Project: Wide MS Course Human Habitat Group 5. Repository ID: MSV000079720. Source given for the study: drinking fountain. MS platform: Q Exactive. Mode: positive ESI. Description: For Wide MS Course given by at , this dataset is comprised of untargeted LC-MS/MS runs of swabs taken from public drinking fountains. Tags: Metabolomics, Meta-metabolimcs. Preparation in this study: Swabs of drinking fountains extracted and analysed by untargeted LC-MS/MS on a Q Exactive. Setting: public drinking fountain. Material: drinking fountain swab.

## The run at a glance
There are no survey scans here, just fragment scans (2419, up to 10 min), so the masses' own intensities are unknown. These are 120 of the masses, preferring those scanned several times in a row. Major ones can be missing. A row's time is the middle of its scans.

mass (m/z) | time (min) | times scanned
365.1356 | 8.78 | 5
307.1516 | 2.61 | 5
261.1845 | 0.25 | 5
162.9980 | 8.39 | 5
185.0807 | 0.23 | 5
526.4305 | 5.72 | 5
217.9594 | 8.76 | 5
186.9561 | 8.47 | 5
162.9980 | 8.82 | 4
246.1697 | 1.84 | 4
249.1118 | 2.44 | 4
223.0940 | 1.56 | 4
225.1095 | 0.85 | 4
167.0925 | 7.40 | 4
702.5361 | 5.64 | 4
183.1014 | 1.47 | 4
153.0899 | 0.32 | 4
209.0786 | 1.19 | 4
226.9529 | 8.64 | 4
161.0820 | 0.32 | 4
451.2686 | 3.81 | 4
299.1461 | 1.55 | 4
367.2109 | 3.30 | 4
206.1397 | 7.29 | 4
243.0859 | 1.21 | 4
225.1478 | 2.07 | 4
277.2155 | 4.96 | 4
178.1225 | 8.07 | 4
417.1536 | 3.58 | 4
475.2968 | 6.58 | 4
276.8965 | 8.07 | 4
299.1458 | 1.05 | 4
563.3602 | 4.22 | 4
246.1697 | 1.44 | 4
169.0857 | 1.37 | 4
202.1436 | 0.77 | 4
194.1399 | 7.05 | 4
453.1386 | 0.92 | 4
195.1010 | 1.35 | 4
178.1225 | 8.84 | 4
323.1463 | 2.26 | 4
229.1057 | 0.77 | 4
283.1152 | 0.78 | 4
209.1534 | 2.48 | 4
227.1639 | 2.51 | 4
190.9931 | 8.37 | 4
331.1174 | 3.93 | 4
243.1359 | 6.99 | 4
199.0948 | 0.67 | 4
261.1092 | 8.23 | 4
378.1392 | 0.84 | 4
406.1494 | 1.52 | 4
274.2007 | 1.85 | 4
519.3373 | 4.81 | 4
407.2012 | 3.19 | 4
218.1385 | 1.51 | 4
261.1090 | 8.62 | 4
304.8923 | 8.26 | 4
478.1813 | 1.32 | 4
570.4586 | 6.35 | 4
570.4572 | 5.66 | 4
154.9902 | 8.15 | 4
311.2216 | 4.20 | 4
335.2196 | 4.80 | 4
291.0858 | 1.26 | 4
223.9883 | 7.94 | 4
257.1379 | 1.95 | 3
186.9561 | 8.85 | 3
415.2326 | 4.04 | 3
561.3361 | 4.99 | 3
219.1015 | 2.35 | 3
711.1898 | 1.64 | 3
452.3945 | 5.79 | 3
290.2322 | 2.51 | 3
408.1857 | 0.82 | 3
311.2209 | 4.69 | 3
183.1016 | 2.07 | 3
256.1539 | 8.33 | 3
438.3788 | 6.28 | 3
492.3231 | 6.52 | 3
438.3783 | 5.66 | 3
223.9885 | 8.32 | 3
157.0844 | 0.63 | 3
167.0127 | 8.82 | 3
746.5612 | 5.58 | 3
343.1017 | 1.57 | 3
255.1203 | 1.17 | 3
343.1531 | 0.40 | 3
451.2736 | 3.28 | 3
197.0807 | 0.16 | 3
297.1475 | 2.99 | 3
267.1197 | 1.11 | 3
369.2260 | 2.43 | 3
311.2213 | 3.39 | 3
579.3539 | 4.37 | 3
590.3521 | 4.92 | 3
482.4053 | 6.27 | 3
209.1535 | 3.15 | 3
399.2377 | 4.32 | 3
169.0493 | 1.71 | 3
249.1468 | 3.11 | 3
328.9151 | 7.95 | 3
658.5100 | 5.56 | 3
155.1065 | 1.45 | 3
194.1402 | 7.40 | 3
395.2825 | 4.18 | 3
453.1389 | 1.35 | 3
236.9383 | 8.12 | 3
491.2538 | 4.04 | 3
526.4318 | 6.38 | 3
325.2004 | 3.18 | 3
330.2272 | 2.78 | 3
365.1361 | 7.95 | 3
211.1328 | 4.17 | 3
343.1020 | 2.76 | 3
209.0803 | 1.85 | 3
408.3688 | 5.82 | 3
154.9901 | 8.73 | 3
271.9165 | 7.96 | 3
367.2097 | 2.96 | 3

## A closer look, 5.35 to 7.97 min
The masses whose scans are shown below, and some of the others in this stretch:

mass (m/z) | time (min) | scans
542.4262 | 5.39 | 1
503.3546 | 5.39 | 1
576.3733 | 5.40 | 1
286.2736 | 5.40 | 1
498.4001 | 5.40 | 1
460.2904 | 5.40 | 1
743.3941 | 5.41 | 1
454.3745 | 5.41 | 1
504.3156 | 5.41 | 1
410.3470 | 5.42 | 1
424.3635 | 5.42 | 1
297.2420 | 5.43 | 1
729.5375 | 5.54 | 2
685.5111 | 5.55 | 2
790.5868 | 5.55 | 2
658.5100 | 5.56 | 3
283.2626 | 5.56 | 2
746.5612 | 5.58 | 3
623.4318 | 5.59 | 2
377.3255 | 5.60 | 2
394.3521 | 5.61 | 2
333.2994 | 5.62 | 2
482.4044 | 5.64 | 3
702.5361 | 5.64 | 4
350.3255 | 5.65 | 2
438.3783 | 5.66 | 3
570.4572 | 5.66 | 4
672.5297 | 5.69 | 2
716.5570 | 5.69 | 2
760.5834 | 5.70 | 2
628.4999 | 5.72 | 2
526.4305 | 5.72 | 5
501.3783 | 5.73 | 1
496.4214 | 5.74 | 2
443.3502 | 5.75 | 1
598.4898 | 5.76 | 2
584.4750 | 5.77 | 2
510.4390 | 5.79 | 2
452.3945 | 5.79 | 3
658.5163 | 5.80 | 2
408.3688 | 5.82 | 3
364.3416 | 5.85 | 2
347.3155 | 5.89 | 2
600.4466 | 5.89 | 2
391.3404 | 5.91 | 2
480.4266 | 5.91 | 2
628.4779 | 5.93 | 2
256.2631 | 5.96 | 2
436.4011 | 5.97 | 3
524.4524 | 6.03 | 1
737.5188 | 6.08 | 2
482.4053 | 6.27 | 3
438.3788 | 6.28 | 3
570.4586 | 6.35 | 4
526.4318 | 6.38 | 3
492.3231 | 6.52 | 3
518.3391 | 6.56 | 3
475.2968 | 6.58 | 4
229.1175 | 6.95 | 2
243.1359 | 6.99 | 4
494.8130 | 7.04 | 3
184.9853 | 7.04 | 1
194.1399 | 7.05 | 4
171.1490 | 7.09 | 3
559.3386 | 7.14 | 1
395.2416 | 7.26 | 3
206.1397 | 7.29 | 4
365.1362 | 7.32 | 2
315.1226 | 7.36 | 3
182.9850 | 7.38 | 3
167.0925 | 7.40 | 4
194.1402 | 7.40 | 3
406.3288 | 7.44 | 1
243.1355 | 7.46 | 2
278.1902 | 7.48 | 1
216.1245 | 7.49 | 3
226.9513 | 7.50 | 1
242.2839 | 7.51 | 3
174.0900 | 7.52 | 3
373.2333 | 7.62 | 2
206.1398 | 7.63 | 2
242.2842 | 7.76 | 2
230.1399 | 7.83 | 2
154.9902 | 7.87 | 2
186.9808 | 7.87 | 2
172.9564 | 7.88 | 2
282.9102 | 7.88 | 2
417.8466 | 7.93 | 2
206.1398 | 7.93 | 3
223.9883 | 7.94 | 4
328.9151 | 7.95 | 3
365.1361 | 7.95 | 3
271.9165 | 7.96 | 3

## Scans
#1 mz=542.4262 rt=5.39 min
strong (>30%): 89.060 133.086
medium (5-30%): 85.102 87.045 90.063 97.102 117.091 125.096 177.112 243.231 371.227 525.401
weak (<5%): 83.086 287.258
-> [M+NH4]+ of C27H56O9; a weak lead is CCCCCCCCCCCOCCOCCOCCOCCOCCOCCOCCOCCO or something close to it. Confidence 0.52. Class: Organooxygen compounds.
Peaks:
83.086 C6H11+
85.102 C6H13+
87.045 C4H7O2+
89.060 C4H9O2+
97.102 C7H13+
117.091 C6H13O2+
177.112 C8H17O4+
243.231 C15H31O2+
287.258 C17H35O3+
371.227 C16H35O9+
525.401 C27H57O9+

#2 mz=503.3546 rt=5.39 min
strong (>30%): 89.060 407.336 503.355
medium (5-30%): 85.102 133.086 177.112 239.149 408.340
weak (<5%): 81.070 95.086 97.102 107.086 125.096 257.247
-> C25H52NaO8+; most likely C25H52O8 as [M+Na]+. No structure assigned. This ion alone may not settle the call. Confidence 0.87.
Peaks:
81.070 C6H9+
85.102 C6H13+
89.060 C4H9O2+
95.086 C7H11+
97.102 C7H13+
107.086 C8H11+
177.112 C8H17O4+
239.149 C10H23O6+
257.247 C16H33O2+
407.336 C22H47O6+
503.355 precursor

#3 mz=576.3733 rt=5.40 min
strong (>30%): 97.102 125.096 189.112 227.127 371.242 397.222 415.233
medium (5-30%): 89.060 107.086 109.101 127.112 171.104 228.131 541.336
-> Tentative composition C29H54NO10+.
Peaks:
89.060 C4H9O2+
97.102 C7H13+
107.086 C8H11+
109.101 C8H13+
127.112 C8H15O+
171.104 C12H13N+•
189.112 C9H17O4+
227.127 C12H19O4+
371.242 C20H35O6+
415.233 C21H35O8+
541.336 C29H49O9+

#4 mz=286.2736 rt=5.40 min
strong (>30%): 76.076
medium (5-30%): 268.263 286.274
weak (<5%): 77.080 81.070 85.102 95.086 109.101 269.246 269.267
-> [M+H]+ of C17H35NO2; a weak lead is N-(2-hydroxypropyl)tetradecanamide, CCCCCCCCCCCCCC(=O)NCC(C)O or something close to it. Confidence 0.63. Class: Fatty Acyls.
Peaks:
76.076 C3H10NO+
95.086 C7H11+
268.263 C17H34NO+
286.274 precursor

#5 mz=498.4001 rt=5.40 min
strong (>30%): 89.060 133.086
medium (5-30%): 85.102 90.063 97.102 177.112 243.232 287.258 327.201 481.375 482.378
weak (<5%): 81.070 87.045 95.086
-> Appears at about the same time as scan 2, and the two masses fit one molecule, C25H52O8, as [M+Na]+ there and [M+NH4]+ here. [M+NH4]+ of C25H52O8; a weak lead is CCCCCCCCCCCOCCOCCOCCOCCOCCOCCOCCO or something close to it. Confidence 0.55. Class: Organooxygen compounds.
Peaks:
81.070 C6H9+
85.102 C6H13+
87.045 C4H7O2+
89.060 C4H9O2+
95.086 C7H11+
97.102 C7H13+
177.112 C8H17O4+
243.232 C15H31O2+
327.201 C14H31O8+
481.375 C25H53O8+

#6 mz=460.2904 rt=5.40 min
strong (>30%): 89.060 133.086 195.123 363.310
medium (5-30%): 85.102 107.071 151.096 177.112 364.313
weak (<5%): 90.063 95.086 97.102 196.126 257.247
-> Low-mass fragments fit 107.071 C4H11O3+, 89.060 C4H9O2+, 85.102 C6H13+. Often a marker: 89.060 (polyethylene glycol unit); isomers are possible. No confident formula. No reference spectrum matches.

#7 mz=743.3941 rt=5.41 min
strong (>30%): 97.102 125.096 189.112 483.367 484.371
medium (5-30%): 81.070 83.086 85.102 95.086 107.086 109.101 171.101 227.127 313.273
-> Tentatively the lipid PI 25:1;O2 (C34H63O15P, [M+H]+). Confidence 0.64.
Peaks:
81.070 C6H9+
83.086 C6H11+
85.102 C6H13+
95.086 C7H11+
97.102 C7H13+
107.086 C8H11+
109.101 C8H13+
171.101 C9H15O3+
189.112 C9H17O4+
227.127 C12H19O4+
313.273 C19H37O3+
483.367 C28H51O6+

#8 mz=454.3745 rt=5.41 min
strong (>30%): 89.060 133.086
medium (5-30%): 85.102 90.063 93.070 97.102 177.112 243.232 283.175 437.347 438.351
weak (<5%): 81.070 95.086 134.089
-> [M+NH4]+ of C23H48O7; a weak lead is CCCCCCCCCCCOCCOCCOCCOCCOCCOCCO or something close to it. Confidence 0.65.
Peaks:
85.102 C6H13+
89.060 C4H9O2+
93.070 C7H9+
95.086 C7H11+
97.102 C7H13+
177.112 C8H17O4+
243.232 C15H31O2+
283.175 C12H27O7+
437.347 C23H49O7+

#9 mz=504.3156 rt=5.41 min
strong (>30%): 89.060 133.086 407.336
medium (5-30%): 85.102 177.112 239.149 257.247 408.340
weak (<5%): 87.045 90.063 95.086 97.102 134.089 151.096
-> Low-mass fragments fit 89.060 C4H9O2+, 85.102 C6H13+. Often a marker: 89.060 (polyethylene glycol unit); isomers are possible. No confident formula. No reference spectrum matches.

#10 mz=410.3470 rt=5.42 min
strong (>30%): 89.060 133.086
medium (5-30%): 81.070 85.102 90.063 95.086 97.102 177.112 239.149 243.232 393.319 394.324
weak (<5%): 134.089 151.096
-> [M+NH4]+ of C21H44O6; a weak lead is 2-[2-[2-[2-(2-undecoxyethoxy)ethoxy]ethoxy]ethoxy]ethanol, CCCCCCCCCCCOCCOCCOCCOCCOCCO or something close to it. Confidence 0.64. Class: Organooxygen compounds.
Peaks:
81.070 C6H9+
85.102 C6H13+
95.086 C7H11+
97.102 C7H13+
151.096 C6H15O4+
239.149 C10H23O6+

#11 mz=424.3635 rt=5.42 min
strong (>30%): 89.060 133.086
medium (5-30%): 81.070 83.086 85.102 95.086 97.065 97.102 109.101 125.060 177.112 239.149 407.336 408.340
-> Likely Laureth-5, CCCCCCCCCCCCOCCOCCOCCOCCOCCO or a close isomer (C22H46O6, [M+NH4]+). Confidence 0.78. Class: Organooxygen compounds.
Peaks:
81.070 C6H9+
83.086 C6H11+
85.102 C6H13+
95.086 C7H11+
97.065 C6H9O+
97.102 C7H13+
109.101 C8H13+
125.060 C7H9O2+
239.149 C10H23O6+
407.336 C22H47O6+

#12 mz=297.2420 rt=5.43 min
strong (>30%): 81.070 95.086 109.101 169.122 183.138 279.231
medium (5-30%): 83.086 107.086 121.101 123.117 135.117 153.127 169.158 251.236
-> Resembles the [M+H-H2O]+ spectrum of FA 18:2 (m/z 263.2369); the precursor differs by +H2O2. Ion formula C18H33O3+. The link is tentative.
Peaks:
81.070 C6H9+
83.086 C6H11+
95.086 C7H11+
107.086 C8H11+
109.101 C8H13+
123.117 C9H15+
135.117 C10H15+
169.122 C10H17O2+
183.138 C11H19O2+
279.231 C18H31O2+

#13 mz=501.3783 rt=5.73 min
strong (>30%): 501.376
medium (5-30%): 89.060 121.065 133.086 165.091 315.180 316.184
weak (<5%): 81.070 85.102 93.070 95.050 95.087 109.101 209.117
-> Best formula C28H52O7 as [M+H]+; not identified further.
Peaks:
81.070 C6H9+
85.102 C6H13+
93.070 C7H9+
95.050 C6H7O+
109.101 C8H13+
121.065 C8H9O+
165.091 C10H13O2+
209.117 C12H17O3+
315.180 C16H27O6+
501.376 precursor

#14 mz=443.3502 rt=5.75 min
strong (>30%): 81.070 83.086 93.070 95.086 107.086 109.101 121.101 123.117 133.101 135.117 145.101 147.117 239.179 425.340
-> Precursor ion composition C29H47O3+; no structure assigned.
Peaks:
81.070 C6H9+
83.086 C6H11+
93.070 C7H9+
95.086 C7H11+
107.086 C8H11+
109.101 C8H13+
123.117 C9H15+
135.117 C10H15+
145.101 C11H13+
147.117 C11H15+
239.179 C18H23+
425.340 C29H45O2+

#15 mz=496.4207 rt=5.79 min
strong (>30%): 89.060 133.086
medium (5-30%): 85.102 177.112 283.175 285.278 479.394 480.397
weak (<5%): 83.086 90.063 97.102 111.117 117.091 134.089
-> [M+NH4]+ of C26H54O7; a weak lead is 3,6,9,12,15,18-Hexaoxadotriacontan-1-ol, CCCCCCCCCCCCCCOCCOCCOCCOCCOCCOCCO or something close to it. Confidence 0.59. Class: Organooxygen compounds.
Peaks:
85.102 C6H13+
97.102 C7H13+
283.175 C12H27O7+
479.394 C26H55O7+

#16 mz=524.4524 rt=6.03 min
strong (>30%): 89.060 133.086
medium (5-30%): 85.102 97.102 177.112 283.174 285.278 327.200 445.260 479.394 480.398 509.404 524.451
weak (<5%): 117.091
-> C28H62NO7+; most likely C28H58O7 as [M+NH4]+. No structure assigned. Confidence 0.97. Class: Organooxygen compounds.
Ranked candidates for C28H58O7 [M+NH4]+:
CCCCCCCCCCCCCCCCOCCOCCOCCOCCOCCOCCO: 0.44
none of these: 0.56
Peaks:
85.102 C6H13+
97.102 C7H13+
117.091 C6H13O2+
283.174 C12H27O7+
285.278 C18H37O2+
479.394 C26H55O7+
524.451 precursor

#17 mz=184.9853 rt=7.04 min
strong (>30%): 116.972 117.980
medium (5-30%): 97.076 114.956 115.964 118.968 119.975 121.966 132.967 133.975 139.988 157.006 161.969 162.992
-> Reads as inorganic or metal-containing ion. Confidence 0.80.

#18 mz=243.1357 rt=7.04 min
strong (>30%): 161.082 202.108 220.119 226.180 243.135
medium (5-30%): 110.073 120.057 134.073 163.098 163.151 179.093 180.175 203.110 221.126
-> Ion formula C12H15N6+; adduct and structure open. This ion alone may not settle the call.

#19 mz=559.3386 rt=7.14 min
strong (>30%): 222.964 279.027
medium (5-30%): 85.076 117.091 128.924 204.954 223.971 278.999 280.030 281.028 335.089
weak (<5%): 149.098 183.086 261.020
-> Low-mass fragments fit 117.091 C6H13O2+, 85.076 C4H9N2+. No confident formula. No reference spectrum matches.

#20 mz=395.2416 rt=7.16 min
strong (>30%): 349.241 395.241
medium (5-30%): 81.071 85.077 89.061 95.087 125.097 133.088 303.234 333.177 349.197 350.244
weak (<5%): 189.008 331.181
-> Tentative composition C20H36NaO6+. A better scan would help confirm this.

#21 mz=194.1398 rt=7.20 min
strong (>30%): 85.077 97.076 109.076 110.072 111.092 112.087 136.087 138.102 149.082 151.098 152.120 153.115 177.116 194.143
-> Losses from the precursor: C2H7N to 149.082. Ranked ion formulas (unconfirmed): C9H16N5+ 0.88. Top candidate: [M+H]+ of C9H15N5. Assuming C9H16N5+: fragment formulas: 151.098 C7H11N4+, 149.082 C7H9N4+, 138.102 C7H12N3+, 136.087 C7H10N3+, 112.087 C5H10N3+, 111.092 C6H11N2+, 110.072 C5H8N3+, 109.076 C6H9N2+, 97.076 C5H9N2+, 85.077 C4H9N2+. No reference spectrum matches.

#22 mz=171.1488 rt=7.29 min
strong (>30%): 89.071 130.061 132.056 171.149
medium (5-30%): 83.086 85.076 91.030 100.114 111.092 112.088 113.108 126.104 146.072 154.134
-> Tentative composition C9H19N2O+. The call may need more than this one scan.

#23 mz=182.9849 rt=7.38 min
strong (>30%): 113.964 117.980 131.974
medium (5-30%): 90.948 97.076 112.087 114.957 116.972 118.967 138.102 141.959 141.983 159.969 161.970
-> Reads as inorganic or metal-containing ion. Confidence 0.80.

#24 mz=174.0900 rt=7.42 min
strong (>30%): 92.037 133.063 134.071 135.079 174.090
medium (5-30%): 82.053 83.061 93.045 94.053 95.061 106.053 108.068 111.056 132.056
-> Low-mass fragments fit 134.071 C7H8N3+, 132.056 C7H6N3+, 95.061 C5H7N2+. No confident formula. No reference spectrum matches.

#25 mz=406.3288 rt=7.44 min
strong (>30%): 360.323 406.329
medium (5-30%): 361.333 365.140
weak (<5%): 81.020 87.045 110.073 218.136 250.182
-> Tentative composition C23H45NNaO3+. A better scan would help confirm this. Confidence 0.77.
Peaks:
360.323 C22H43NNaO+
406.329 precursor

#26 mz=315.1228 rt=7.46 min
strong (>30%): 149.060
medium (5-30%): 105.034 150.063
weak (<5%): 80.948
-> Tentatively Diethylene glycol dibenzoate, O=C(OCCOCCOC(=O)c1ccccc1)c1ccccc1 (C18H18O5, [M+H]+). Confidence 0.57.
Ranked candidates for C18H18O5 [M+H]+:
Diethylene glycol dibenzoate, O=C(OCCOCCOC(=O)c1ccccc1)c1ccccc1: 0.57
none of these: 0.43
Peaks:
105.034 C7H5O+
149.060 C9H9O2+

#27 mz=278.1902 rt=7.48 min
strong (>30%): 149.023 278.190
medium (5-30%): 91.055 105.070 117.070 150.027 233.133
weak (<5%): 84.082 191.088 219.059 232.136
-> Ion formula C20H24N+; adduct and structure open. Much of the strong signal is not assigned to this ion.

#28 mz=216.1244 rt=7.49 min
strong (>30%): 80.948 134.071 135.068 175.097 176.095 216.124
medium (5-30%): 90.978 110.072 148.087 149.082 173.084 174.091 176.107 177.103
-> Tentative composition C11H14N5+. The call may need more than this one scan.

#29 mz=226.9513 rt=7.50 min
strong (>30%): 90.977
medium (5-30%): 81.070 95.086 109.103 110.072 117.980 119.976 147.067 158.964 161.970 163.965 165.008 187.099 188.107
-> Reads as salt cluster ion. A better scan would help confirm this. Confidence 0.93.

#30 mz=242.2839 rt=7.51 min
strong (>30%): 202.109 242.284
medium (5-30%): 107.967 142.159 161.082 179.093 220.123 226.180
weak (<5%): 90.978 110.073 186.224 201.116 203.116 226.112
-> Tentative composition C16H36N+. Much of the strong signal is not assigned to this ion.

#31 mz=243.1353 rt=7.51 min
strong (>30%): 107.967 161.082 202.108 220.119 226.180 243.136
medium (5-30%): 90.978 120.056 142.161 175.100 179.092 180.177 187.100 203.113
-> Ion formula C12H15N6+; adduct and structure open. This ion alone may not settle the call.

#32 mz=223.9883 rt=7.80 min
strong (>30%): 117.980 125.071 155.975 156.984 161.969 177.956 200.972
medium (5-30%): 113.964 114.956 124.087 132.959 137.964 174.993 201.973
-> Reads as inorganic or metal-containing ion. Confidence 0.80.

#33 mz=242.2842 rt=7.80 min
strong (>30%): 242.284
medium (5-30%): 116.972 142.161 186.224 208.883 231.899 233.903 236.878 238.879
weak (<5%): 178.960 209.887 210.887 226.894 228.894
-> Tentative composition C16H36N+. A better scan would help confirm this.

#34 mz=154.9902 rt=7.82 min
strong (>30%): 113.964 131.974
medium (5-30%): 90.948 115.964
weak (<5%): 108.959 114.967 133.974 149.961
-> Reads as inorganic or metal-containing ion. Confidence 0.80.

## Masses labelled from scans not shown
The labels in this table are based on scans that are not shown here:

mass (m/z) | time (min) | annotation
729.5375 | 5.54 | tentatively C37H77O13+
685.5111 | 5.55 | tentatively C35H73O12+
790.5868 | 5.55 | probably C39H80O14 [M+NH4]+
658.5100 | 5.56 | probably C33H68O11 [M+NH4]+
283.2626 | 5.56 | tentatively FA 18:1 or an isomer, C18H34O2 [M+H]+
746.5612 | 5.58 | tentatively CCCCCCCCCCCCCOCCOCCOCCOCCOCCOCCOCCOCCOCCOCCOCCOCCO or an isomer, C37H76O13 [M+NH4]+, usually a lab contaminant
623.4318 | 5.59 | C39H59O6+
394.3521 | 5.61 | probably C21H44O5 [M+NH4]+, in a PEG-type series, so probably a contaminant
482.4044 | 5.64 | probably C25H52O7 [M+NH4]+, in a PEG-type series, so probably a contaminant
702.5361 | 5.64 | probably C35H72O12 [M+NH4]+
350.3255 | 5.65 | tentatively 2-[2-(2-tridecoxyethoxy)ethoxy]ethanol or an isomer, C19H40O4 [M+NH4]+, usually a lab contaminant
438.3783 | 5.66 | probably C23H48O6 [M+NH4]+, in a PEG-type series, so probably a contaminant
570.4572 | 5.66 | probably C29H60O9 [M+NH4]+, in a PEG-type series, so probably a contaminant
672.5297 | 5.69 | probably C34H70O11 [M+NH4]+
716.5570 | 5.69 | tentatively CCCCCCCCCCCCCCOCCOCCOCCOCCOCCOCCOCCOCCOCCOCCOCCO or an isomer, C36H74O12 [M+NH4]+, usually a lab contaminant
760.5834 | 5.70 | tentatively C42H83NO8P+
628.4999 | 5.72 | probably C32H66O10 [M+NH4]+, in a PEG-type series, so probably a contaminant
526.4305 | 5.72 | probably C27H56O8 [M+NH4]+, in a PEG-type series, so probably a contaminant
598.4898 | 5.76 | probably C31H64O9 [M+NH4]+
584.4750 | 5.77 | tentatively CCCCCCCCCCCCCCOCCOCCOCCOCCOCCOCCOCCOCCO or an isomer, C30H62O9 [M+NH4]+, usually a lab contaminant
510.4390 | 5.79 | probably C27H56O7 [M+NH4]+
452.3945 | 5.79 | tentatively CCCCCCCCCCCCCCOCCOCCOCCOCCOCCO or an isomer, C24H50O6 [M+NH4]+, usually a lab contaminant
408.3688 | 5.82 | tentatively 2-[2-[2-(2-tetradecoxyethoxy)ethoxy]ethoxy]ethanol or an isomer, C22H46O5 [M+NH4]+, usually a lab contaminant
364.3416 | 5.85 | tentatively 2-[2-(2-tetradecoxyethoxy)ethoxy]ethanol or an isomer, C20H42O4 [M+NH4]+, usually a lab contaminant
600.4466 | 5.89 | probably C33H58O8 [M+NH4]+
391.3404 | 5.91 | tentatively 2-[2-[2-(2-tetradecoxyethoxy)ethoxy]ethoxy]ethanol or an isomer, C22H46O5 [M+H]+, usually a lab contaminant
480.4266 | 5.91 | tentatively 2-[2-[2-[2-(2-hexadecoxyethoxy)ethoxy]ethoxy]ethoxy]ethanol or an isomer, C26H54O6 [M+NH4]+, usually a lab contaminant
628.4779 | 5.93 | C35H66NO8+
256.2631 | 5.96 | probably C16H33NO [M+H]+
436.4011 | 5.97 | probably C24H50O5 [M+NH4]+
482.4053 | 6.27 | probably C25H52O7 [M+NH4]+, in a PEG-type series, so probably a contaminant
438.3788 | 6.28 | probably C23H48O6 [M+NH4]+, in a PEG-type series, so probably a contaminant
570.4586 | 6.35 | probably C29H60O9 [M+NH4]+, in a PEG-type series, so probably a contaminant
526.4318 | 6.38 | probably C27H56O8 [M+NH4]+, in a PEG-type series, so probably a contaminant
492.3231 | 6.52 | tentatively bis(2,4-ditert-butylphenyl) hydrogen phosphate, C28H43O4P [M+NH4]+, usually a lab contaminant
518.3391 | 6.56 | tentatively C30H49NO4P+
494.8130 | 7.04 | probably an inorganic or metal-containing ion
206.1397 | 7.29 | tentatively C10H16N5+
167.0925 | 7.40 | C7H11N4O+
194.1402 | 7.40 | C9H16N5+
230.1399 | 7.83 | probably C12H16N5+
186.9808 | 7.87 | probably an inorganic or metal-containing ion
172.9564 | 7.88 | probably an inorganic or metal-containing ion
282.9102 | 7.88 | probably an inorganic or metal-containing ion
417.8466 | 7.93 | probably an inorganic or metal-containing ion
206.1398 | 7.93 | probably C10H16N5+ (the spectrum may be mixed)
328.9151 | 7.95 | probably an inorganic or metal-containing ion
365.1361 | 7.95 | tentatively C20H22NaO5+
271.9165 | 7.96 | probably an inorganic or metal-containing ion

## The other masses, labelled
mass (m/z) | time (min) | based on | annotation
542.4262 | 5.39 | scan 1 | tentatively CCCCCCCCCCCOCCOCCOCCOCCOCCOCCOCCOCCO or an isomer, C27H56O9 [M+NH4]+, usually a lab contaminant
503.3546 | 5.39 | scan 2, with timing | probably [M+Na]+ of the molecule that gives 498.4001 (tentatively CCCCCCCCCCCOCCOCCOCCOCCOCCOCCOCCO or an isomer), usually a lab contaminant
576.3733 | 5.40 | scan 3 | tentatively C29H54NO10+
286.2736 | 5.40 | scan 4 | tentatively N-(2-hydroxypropyl)tetradecanamide or an isomer, C17H35NO2 [M+H]+, usually a lab contaminant
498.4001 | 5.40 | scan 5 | tentatively CCCCCCCCCCCOCCOCCOCCOCCOCCOCCOCCO or an isomer, C25H52O8 [M+NH4]+, usually a lab contaminant
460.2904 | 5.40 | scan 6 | unknown
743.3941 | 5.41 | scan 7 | tentatively PI 25:1;O2, C34H63O15P [M+H]+
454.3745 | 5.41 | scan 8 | tentatively CCCCCCCCCCCOCCOCCOCCOCCOCCOCCO or an isomer, C23H48O7 [M+NH4]+, usually a lab contaminant
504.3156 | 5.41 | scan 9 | unknown
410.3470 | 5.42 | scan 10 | tentatively 2-[2-[2-[2-(2-undecoxyethoxy)ethoxy]ethoxy]ethoxy]ethanol or an isomer, C21H44O6 [M+NH4]+, usually a lab contaminant
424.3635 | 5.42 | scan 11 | likely Laureth-5 or an isomer, C22H46O6 [M+NH4]+, usually a lab contaminant
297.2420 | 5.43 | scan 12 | C18H33O3+
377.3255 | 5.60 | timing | probably [M+H]+ of the molecule that gives 394.3521 (C21H44O5), in a PEG-type series, so probably a contaminant
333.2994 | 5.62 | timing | probably [M+H]+ of the molecule that gives 350.3255 (tentatively 2-[2-(2-tridecoxyethoxy)ethoxy]ethanol or an isomer), usually a lab contaminant
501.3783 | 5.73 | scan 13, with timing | probably C28H52O7 [M+H]+, though it may just be [M+Na]+ of the molecule that gives 496.4214 (tentatively 3,6,9,12,15,18-Hexaoxadotriacontan-1-ol or an isomer), usually a lab contaminant
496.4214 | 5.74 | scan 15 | tentatively 3,6,9,12,15,18-Hexaoxadotriacontan-1-ol or an isomer, C26H54O7 [M+NH4]+, usually a lab contaminant
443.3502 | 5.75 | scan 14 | C29H47O3+
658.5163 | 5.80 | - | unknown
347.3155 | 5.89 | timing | probably [M+H]+ of the molecule that gives 364.3416 (tentatively 2-[2-(2-tetradecoxyethoxy)ethoxy]ethanol or an isomer), usually a lab contaminant
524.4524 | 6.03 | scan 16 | probably C28H58O7 [M+NH4]+
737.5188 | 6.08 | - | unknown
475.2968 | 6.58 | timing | probably [M+H]+ of the molecule that gives 492.3231 (C28H43O4P), usually a lab contaminant
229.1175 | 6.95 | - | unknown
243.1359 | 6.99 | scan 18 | probably C12H15N6+
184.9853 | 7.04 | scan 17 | probably an inorganic or metal-containing ion
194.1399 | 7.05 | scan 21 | unknown
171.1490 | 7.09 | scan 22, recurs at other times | tentatively C9H19N2O+ (perhaps background, or a peak's tail)
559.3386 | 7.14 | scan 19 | unknown
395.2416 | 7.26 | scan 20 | tentatively C20H36NaO6+
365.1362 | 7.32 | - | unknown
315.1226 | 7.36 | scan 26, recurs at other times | tentatively Diethylene glycol dibenzoate, C18H18O5 [M+H]+, usually a lab contaminant (perhaps background, or a peak's tail)
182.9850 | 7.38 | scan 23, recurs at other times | probably an inorganic or metal-containing ion (perhaps background, or a peak's tail)
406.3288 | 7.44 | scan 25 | tentatively C23H45NNaO3+
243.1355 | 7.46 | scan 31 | probably C12H15N6+
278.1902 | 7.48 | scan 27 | probably C20H24N+ (the spectrum may be mixed)
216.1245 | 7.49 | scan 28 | tentatively C11H14N5+
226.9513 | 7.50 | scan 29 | probably a salt cluster ion
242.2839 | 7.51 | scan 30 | tentatively C16H36N+ (the spectrum may be mixed)
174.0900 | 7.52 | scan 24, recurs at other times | unknown (perhaps background, or a peak's tail)
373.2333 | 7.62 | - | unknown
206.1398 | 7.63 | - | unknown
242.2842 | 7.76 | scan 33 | tentatively C16H36N+
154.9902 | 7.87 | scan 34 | probably an inorganic or metal-containing ion
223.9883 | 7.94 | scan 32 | probably an inorganic or metal-containing ion

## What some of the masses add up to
- At 5.40 min, 2 masses probably come from one molecule, tentatively CCCCCCCCCCCOCCOCCOCCOCCOCCOCCOCCO or an isomer (C25H52O8), usually a lab contaminant: 498.4001 [M+NH4]+ and 503.3546 [M+Na]+.
- At 5.61 min, 2 masses probably come from one molecule, C21H44O5, in a PEG-type series, so probably a contaminant: 394.3521 [M+NH4]+ and 377.3255 [M+H]+.
- At 5.65 min, 2 masses probably come from one molecule, tentatively 2-[2-(2-tridecoxyethoxy)ethoxy]ethanol or an isomer (C19H40O4), usually a lab contaminant: 350.3255 [M+NH4]+ and 333.2994 [M+H]+.
- At 5.85 min, 2 masses probably come from one molecule, tentatively 2-[2-(2-tetradecoxyethoxy)ethoxy]ethanol or an isomer (C20H42O4), usually a lab contaminant: 364.3416 [M+NH4]+ and 347.3155 [M+H]+.
- At 6.52 min, 2 masses probably come from one molecule, tentatively bis(2,4-ditert-butylphenyl) hydrogen phosphate (C28H43O4P), usually a lab contaminant: 492.3231 [M+NH4]+ and 475.2968 [M+H]+.